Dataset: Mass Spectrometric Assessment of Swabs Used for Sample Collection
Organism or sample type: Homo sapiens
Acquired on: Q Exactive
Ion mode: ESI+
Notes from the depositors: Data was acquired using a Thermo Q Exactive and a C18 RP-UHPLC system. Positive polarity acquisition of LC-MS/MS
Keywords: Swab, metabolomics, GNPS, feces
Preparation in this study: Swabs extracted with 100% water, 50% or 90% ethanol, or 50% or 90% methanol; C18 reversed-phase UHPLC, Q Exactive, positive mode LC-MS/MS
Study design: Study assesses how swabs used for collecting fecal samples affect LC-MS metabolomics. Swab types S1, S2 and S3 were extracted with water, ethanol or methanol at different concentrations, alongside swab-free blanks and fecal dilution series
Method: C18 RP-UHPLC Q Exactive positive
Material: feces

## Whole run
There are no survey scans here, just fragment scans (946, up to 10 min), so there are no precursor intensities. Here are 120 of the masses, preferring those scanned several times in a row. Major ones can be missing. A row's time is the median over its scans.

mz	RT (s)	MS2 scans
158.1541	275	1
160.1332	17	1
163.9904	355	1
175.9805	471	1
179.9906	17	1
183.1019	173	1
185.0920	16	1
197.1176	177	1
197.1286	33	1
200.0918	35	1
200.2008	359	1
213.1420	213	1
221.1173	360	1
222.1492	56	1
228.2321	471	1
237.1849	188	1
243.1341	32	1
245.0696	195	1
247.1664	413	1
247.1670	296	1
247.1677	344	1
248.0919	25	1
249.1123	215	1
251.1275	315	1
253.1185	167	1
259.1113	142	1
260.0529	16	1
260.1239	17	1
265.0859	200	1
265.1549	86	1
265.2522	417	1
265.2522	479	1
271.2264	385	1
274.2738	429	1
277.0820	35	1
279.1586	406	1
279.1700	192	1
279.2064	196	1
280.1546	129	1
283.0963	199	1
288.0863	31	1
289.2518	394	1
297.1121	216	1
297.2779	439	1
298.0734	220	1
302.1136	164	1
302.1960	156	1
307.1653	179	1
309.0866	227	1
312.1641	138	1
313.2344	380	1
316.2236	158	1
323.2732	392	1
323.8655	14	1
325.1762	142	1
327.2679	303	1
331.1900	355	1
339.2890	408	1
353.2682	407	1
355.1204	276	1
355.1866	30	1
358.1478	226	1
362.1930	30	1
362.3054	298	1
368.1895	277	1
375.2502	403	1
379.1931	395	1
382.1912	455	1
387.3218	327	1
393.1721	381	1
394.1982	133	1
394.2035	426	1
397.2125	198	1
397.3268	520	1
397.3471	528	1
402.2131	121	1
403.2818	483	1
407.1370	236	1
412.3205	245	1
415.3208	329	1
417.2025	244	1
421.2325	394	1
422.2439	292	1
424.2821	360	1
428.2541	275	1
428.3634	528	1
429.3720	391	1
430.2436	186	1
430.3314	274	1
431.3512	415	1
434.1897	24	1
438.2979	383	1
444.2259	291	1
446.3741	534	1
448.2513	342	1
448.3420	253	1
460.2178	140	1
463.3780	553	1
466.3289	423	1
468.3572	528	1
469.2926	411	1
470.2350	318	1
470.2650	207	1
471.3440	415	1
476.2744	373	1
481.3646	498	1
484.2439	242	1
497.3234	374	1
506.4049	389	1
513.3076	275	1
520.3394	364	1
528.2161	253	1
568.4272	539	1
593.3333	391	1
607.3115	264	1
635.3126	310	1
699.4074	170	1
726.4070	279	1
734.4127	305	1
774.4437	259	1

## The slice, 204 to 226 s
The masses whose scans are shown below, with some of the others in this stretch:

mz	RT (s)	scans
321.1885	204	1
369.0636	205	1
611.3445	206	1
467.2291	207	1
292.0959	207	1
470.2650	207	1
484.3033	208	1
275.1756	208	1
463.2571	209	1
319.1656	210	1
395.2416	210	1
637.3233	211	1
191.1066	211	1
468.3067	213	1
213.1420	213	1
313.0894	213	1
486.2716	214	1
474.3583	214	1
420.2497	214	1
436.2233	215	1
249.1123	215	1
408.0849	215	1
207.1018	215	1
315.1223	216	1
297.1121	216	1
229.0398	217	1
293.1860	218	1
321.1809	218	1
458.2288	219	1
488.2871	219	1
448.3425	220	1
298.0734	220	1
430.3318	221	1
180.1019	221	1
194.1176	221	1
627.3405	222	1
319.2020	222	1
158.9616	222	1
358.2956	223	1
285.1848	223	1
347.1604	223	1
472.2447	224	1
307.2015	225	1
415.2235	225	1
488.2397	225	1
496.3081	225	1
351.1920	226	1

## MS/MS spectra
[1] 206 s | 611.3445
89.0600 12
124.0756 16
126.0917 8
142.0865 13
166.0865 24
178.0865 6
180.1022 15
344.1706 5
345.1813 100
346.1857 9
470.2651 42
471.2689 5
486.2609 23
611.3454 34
Ion C33H47N4O7+, likely [M+H]+ of C33H46N4O7; structure open. Likely class: Tetrapyrroles and derivatives.
Assigned peaks: 124.0756 C7H10NO+; 126.0917 C7H12NO+; 142.0865 C7H12NO2+; 166.0865 C9H12NO2+; 178.0865 C10H12NO2+; 180.1022 C10H14NO2+; 344.1706 C16H26NO7+; 345.1813 C19H25N2O4+; 470.2651 C26H36N3O5+ loss of C7H11NO2; 486.2609 C26H36N3O6+ loss of C7H11NO; 611.3454 C33H47N4O7+ (precursor)
Ranked candidates for C33H46N4O7 [M+H]+: 9% CCC1C(C=C2NC(Cc3[nH]c(CC4NC(=O)C(C(C)O)=C4C)c(C)c3CCC(=O)O)=C(CCC(=O)O)C2C)NC(=O)C1C; 7% CCC1C(CC2=NC(Cc3[nH]c(CC4NC(=O)C(CCO)=C4C)c(C)c3CCC(=O)O)C(CCC(=O)O)=C2C)NC(=O)C1C (in silico); 4% CCC1=C(C)C(Cc2[nH]c(Cc3[nH]c(CC4NC(=O)C(C)C4CCO)c(C)c3CCC(=O)O)c(CCC(=O)O)c2C)NC1=O (in silico); 80% other

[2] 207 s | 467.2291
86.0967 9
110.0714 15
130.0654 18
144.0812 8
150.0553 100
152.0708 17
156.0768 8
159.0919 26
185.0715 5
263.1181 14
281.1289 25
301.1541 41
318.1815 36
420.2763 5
Ion formula probably C25H31N4O5+.
Assigned peaks: 86.0967 C5H12N+; 110.0714 C5H8N3+; 130.0654 C9H8N+; 144.0812 C10H10N+; 150.0553 C8H8NO2+; 152.0708 C8H10NO2+; 156.0768 C6H10N3O2+; 159.0919 C10H11N2+; 185.0715 C11H9N2O+; 263.1181 C17H15N2O+; 281.1289 C17H17N2O2+ loss of C8H14N2O3; 301.1541 C17H21N2O3+ loss of C8H10N2O2; 318.1815 C17H24N3O3+ loss of C8H7NO2

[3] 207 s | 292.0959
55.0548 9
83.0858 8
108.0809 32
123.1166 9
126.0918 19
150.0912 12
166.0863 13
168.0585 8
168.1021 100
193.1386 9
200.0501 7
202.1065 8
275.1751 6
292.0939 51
Tentative formulas, best first: C10H18N3O5S+, score 0.45. Low-mass fragments fit 126.0918 C7H12NO+, 123.1166 C9H15+, 108.0809 C7H10N+, 83.0858 C6H11+, 55.0548 C4H7+.

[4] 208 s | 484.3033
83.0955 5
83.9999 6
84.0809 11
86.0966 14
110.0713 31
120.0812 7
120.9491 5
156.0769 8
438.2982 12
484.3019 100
Tentative formulas, best first: C24H42N3O7+, score 0.09. Precursor loses CH2O2 to 438.2982. Low-mass fragments fit 120.0812 C8H10N+, 86.0966 C5H12N+, 84.0809 C5H10N+. Commonly read as 120.0812 (phenylalanine immonium), 86.0966 (leucine or isoleucine immonium), 84.0809 (lysine or pipecolate immonium), though other structures fit.

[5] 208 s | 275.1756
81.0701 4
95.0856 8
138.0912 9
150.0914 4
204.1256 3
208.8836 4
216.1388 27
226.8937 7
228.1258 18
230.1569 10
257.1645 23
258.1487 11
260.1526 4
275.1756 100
The ion is C16H23N2O2+.
Assigned peaks: 81.0701 C6H9+ loss of C10H14N2O2; 95.0856 C7H11+ loss of C9H12N2O2; 138.0912 C8H12NO+ loss of C8H11NO; 150.0914 C9H12NO+ loss of C7H11NO; 204.1256 C12H16N2O+•; 216.1388 C14H18NO+ loss of C2H5NO; 228.1258 C14H16N2O+•; 257.1645 C16H21N2O+ loss of H2O; 258.1487 C16H20NO2+ loss of NH3; 260.1526 C15H20N2O2+•; 275.1756 C16H23N2O2+ (precursor)

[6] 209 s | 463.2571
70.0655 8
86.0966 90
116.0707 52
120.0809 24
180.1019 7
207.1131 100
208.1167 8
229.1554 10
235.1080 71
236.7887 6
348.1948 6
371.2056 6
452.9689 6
Ion C23H35N4O6+, likely [M+H]+ of C23H34N4O6; structure open. Likely class: Polypeptides.
Assigned peaks: 70.0655 C4H8N+; 86.0966 C5H12N+; 116.0707 C5H10NO2+; 120.0809 C8H10N+; 180.1019 C10H14NO2+; 207.1131 C11H15N2O2+; 229.1554 C11H21N2O3+; 235.1080 C12H15N2O3+
Ranked candidates for C23H34N4O6 [M+H]+: 7% CCC(C)C(NC(=O)C(Cc1ccccc1)NC(=O)C(N)CO)C(=O)N1CCCC1C(=O)O (in silico); 7% CC(C)CC(NC(=O)C(Cc1ccccc1)NC(=O)C(N)CO)C(=O)N1CCCC1C(=O)O (in silico); 86% other

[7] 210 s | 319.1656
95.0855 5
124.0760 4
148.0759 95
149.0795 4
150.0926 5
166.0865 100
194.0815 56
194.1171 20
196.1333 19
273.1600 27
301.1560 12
Ion C17H23N2O4+, likely [M+H]+ of C17H22N2O4; structure open.
Assigned peaks: 95.0855 C7H11+; 124.0760 C7H10NO+ loss of C10H13NO3; 148.0759 C9H10NO+ loss of C8H13NO3; 166.0865 C9H12NO2+ loss of C8H11NO2; 194.0815 C10H12NO3+ loss of C7H11NO; 194.1171 C11H16NO2+ loss of C6H7NO2; 196.1333 C11H18NO2+ loss of C6H5NO2; 273.1600 C16H21N2O2+ loss of CH2O2; 301.1560 C17H21N2O3+ loss of H2O

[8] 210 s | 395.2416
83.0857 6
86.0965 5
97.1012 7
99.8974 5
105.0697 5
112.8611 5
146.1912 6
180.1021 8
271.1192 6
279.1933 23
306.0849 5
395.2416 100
Low-mass fragments fit 105.0697 C8H9+, 97.1012 C7H13+, 86.0965 C5H12N+, 83.0857 C6H11+. Commonly read as 86.0965 (leucine or isoleucine immonium), though other structures fit.

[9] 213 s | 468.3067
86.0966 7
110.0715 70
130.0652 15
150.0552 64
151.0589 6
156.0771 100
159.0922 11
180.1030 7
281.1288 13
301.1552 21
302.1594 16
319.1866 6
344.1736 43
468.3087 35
Ion formula probably C24H42N3O6+.
Assigned peaks: 86.0966 C5H12N+; 110.0715 C5H8N3+; 130.0652 C9H8N+; 150.0552 C8H8NO2+; 156.0771 C6H10N3O2+; 159.0922 C10H11N2+; 180.1030 C10H14NO2+; 302.1594 C14H24NO6+ loss of C10H18N2; 319.1866 C14H27N2O6+ loss of C10H15N; 468.3087 C24H42N3O6+ (precursor)

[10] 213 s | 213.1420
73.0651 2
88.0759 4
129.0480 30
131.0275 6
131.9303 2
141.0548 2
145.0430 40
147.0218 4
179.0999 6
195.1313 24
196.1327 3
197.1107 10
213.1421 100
Precursor loses H2O to 195.1313.

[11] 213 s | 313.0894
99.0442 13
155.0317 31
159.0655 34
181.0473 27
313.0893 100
Ion C12H18NaO8+, likely [M+Na]+ of C12H18O8; structure open.
Assigned peaks: 99.0442 C5H7O2+; 155.0317 C5H8NaO4+ loss of C7H10O4; 159.0655 C7H11O4+ loss of C5H7NaO4; 181.0473 C7H10NaO4+ loss of C5H8O4; 313.0893 C12H18NaO8+ (precursor)
Ranked candidates for C12H18O8 [M+Na]+: 17% COC(=O)CCC(=O)OCCOC(=O)CCC(=O)OC; 11% 2-(2-acetyloxypropanoyloxy)ethyl 2-acetyloxypropanoate, CC(=O)OC(C)C(=O)OCCOC(=O)C(C)OC(C)=O; 10% 2,3-diacetyloxypropyl 2-acetyloxypropanoate, CC(=O)OCC(COC(=O)C(C)OC(C)=O)OC(C)=O; 9% 2-(3-acetyloxypropanoyloxy)ethyl 3-acetyloxypropanoate, CC(=O)OCCC(=O)OCCOC(=O)CCOC(C)=O; 53% other

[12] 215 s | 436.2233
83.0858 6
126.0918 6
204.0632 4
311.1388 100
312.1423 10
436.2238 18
Low-mass fragments fit 126.0918 C7H12NO+, 83.0858 C6H11+.

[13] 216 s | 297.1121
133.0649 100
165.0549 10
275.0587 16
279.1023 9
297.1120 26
The ion is C18H17O4+.
Assigned peaks: 133.0649 C9H9O+ loss of C9H8O3; 165.0549 C9H9O3+ loss of C9H8O; 279.1023 C18H15O3+ loss of H2O; 297.1120 C18H17O4+ (precursor)

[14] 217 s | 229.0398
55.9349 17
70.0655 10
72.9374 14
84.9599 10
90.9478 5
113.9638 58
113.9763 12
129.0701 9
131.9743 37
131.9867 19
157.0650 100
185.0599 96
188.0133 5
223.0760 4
Reads as inorganic or metal-containing ion. A better scan would help confirm this.

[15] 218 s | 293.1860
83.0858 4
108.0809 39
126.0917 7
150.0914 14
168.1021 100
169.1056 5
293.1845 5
The ion is C16H25N2O3+.
Assigned peaks: 83.0858 C6H11+; 108.0809 C7H10N+ loss of C9H15NO3; 126.0917 C7H12NO+ loss of C9H13NO2; 150.0914 C9H12NO+ loss of C7H13NO2; 168.1021 C9H14NO2+ loss of C7H11NO; 293.1845 C16H25N2O3+ (precursor)

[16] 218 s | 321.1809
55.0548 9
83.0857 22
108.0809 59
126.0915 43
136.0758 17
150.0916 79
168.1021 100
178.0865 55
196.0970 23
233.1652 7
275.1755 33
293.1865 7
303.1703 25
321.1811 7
Ion C17H25N2O4+, likely [M+H]+ of C17H24N2O4; structure open.
Assigned peaks: 55.0548 C4H7+; 83.0857 C6H11+; 108.0809 C7H10N+; 126.0915 C7H12NO+ loss of C10H13NO3; 136.0758 C8H10NO+ loss of C9H15NO3; 150.0916 C9H12NO+ loss of C8H13NO3; 168.1021 C9H14NO2+ loss of C8H11NO2; 178.0865 C10H12NO2+ loss of C7H13NO2; 196.0970 C10H14NO3+ loss of C7H11NO; 233.1652 C14H21N2O+ loss of C3H4O3; 275.1755 C16H23N2O2+ loss of CH2O2; 293.1865 C16H25N2O3+ loss of CO; 303.1703 C17H23N2O3+ loss of H2O; 321.1811 C17H25N2O4+ (precursor)

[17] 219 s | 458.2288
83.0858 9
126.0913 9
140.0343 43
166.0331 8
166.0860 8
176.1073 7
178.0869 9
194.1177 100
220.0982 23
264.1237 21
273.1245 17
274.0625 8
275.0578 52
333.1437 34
Ion formula probably C24H32N3O6+.
Assigned peaks: 83.0858 C6H11+; 126.0913 C7H12NO+; 140.0343 C6H6NO3+; 166.0860 C9H12NO2+; 176.1073 C11H14NO+; 178.0869 C10H12NO2+; 194.1177 C11H16NO2+; 220.0982 C12H14NO3+; 264.1237 C14H18NO4+ loss of C10H14N2O2; 273.1245 C15H17N2O3+ loss of C9H15NO3; 333.1437 C17H21N2O5+ loss of C7H11NO

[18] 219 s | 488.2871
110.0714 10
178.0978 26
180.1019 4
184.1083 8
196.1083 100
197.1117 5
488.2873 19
No annotation.

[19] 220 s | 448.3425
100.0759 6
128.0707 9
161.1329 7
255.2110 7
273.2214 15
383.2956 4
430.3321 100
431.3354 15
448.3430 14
The ion is C27H46NO4+. Likely class: Steroids and steroid derivatives.
Assigned peaks: 100.0759 C5H10NO+; 128.0707 C6H10NO2+; 161.1329 C12H17+; 255.2110 C19H27+ loss of C8H19NO4; 273.2214 C19H29O+ loss of C8H17NO3; 383.2956 C26H39O2+; 430.3321 C27H44NO3+ loss of H2O; 448.3430 C27H46NO4+ (precursor)

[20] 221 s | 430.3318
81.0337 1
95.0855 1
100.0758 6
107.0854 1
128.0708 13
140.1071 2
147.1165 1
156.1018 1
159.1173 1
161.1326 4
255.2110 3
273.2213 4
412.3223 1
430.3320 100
The ion is C27H44NO3+. Likely class: Steroids and steroid derivatives.
Assigned peaks: 81.0337 C5H5O+; 95.0855 C7H11+; 100.0758 C5H10NO+; 107.0854 C8H11+; 128.0708 C6H10NO2+; 140.1071 C8H14NO+; 147.1165 C11H15+; 156.1018 C8H14NO2+; 159.1173 C12H15+; 161.1326 C12H17+; 255.2110 C19H27+ loss of C8H17NO3; 273.2213 C19H29O+ loss of C8H15NO2; 412.3223 C27H42NO2+ loss of H2O; 430.3320 C27H44NO3+ (precursor)

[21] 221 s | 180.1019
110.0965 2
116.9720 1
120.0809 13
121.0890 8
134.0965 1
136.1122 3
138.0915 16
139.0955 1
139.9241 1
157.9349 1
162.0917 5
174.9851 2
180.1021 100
The ion is C10H14NO2+.
Assigned peaks: 110.0965 C7H12N+ loss of C3H2O2; 120.0809 C8H10N+ loss of C2H4O2; 121.0890 C8H11N+•; 134.0965 C9H12N+ loss of CH2O2; 136.1122 C9H14N+ loss of CO2; 138.0915 C8H12NO+ loss of C2H2O; 162.0917 C10H12NO+ loss of H2O; 180.1021 C10H14NO2+ (precursor)

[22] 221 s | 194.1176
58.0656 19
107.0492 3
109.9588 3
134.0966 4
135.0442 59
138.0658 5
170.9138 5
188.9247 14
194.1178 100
Tentatively (4-carboxyphenyl)methyl-trimethylazanium, C[N+](C)(C)Cc1ccc(C(=O)O)cc1 or a related isomer (C11H16NO2, [M]+).
Assigned peaks: 58.0656 C3H8N+ loss of C8H8O2; 107.0492 C7H7O+ loss of C4H9NO; 134.0966 C9H12N+ loss of C2H4O2; 135.0442 C8H7O2+ loss of C3H9N; 194.1178 C11H16NO2+ (precursor)
Ranked candidates for C11H16NO2 [M]+: 39% (4-carboxyphenyl)methyl-trimethylazanium, C[N+](C)(C)Cc1ccc(C(=O)O)cc1; 3% (3-carboxyphenyl)methyl-trimethylazanium, C[N+](C)(C)Cc1cccc(C(=O)O)c1; 58% other

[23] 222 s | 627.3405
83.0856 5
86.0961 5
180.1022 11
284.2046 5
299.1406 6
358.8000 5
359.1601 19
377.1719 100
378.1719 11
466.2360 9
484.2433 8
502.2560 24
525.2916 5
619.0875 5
Ion formula probably C33H47N4O8+.
Assigned peaks: 83.0856 C6H11+; 86.0961 C5H12N+; 180.1022 C10H14NO2+; 299.1406 C17H19N2O3+; 359.1601 C19H23N2O5+; 377.1719 C19H25N2O6+; 378.1719 C23H24NO4+; 484.2433 C26H34N3O6+ loss of C7H13NO2; 502.2560 C26H36N3O7+ loss of C7H11NO; 525.2916 C25H41N4O8+ loss of C8H6

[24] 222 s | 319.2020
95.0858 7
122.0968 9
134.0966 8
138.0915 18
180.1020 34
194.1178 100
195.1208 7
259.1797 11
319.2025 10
Tentative formulas, best first: C18H27N2O3+, score 0.87. The first would be C18H26N2O3 as [M+H]+. Under C18H27N2O3+: assigned product ions: 259.1797 C16H23N2O+, 194.1178 C11H16NO2+, 180.1020 C10H14NO2+, 138.0915 C8H12NO+, 134.0966 C9H12N+, 122.0968 C8H12N+, 95.0858 C7H11+.

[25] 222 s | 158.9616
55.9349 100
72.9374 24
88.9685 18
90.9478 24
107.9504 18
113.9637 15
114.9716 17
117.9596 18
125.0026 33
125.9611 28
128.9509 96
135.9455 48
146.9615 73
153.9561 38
Reads as salt cluster ion.

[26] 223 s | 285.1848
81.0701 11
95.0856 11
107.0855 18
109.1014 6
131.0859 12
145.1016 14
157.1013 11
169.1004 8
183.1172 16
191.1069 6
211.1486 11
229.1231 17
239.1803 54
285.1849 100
The ion is C19H25O2+.
Assigned peaks: 81.0701 C6H9+; 95.0856 C7H11+ loss of C12H14O2; 107.0855 C8H11+ loss of C11H14O2; 109.1014 C8H13+ loss of C11H12O2; 131.0859 C10H11+ loss of C9H14O2; 145.1016 C11H13+ loss of C8H12O2; 157.1013 C12H13+ loss of C7H12O2; 169.1004 C13H13+ loss of C6H12O2; 183.1172 C14H15+ loss of C5H10O2; 191.1069 C12H15O2+ loss of C7H10; 211.1486 C16H19+ loss of C3H6O2; 229.1231 C15H17O2+ loss of C4H8; 239.1803 C18H23+ loss of CH2O2; 285.1849 C19H25O2+ (precursor)

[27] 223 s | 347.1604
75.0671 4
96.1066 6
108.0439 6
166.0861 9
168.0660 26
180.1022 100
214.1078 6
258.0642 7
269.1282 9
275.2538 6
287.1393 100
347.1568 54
Tentative formulas, best first: C18H23N2O5+, score 0.80. The first would be C18H22N2O5 as [M+H]+. Under C18H23N2O5+: peaks explained: 287.1393 C16H19N2O3+, 269.1282 C16H17N2O2+, 214.1078 C10H16NO4+, 180.1022 C10H14NO2+, 168.0660 C8H10NO3+, 166.0861 C9H12NO2+, 108.0439 C6H6NO+. Precursor loses C2H4O2 to 287.1393.

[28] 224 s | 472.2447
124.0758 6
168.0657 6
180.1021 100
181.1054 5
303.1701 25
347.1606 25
Tentative formulas, best first: C25H34N3O6+, score 0.26.

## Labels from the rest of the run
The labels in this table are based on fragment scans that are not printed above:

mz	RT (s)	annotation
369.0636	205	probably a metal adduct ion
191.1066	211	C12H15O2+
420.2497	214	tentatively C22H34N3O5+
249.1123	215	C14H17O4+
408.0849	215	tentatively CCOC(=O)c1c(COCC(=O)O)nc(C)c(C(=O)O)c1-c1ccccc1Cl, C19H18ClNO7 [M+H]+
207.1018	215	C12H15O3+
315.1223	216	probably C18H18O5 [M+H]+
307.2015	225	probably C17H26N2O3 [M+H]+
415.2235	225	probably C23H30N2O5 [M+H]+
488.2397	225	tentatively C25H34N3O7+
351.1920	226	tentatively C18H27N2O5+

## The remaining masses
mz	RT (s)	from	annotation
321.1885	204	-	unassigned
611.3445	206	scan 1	probably C33H46N4O7 [M+H]+
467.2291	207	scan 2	tentatively C25H31N4O5+
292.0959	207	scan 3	unassigned
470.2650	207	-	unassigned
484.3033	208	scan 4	unassigned
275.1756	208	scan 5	C16H23N2O2+
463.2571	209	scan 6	probably C23H34N4O6 [M+H]+
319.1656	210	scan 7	probably C17H22N2O4 [M+H]+
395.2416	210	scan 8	unassigned
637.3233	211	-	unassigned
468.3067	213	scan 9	tentatively C24H42N3O6+
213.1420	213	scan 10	unassigned
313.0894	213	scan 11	probably C12H18O8 [M+Na]+
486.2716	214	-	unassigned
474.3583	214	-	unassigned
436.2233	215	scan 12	unassigned
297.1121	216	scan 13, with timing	probably [M+H-H2O]+ of the molecule that gives 315.1223 (C18H18O5)
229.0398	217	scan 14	probably an inorganic or metal-containing ion
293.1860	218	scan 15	C16H25N2O3+
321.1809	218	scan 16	probably C17H24N2O4 [M+H]+
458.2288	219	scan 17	tentatively C24H32N3O6+
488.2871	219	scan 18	unassigned
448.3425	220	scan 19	C27H46NO4+
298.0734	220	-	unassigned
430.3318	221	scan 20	C27H44NO3+
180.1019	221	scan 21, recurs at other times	C10H14NO2+ (perhaps background, or a peak's tail)
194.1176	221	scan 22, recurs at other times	tentatively (4-carboxyphenyl)methyl-trimethylazanium or an isomer, C11H16NO2 [M]+, usually a lab contaminant (perhaps background, or a peak's tail)
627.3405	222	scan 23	tentatively C33H47N4O8+
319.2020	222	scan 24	unassigned
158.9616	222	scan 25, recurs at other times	probably a salt cluster ion (perhaps background, or a peak's tail)
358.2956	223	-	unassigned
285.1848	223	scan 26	C19H25O2+
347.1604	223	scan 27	unassigned
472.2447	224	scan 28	unassigned
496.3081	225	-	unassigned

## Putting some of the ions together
- At 216 s, 2 masses probably come from one molecule, C18H18O5: 315.1223 [M+H]+ and 297.1121 [M+H-H2O]+.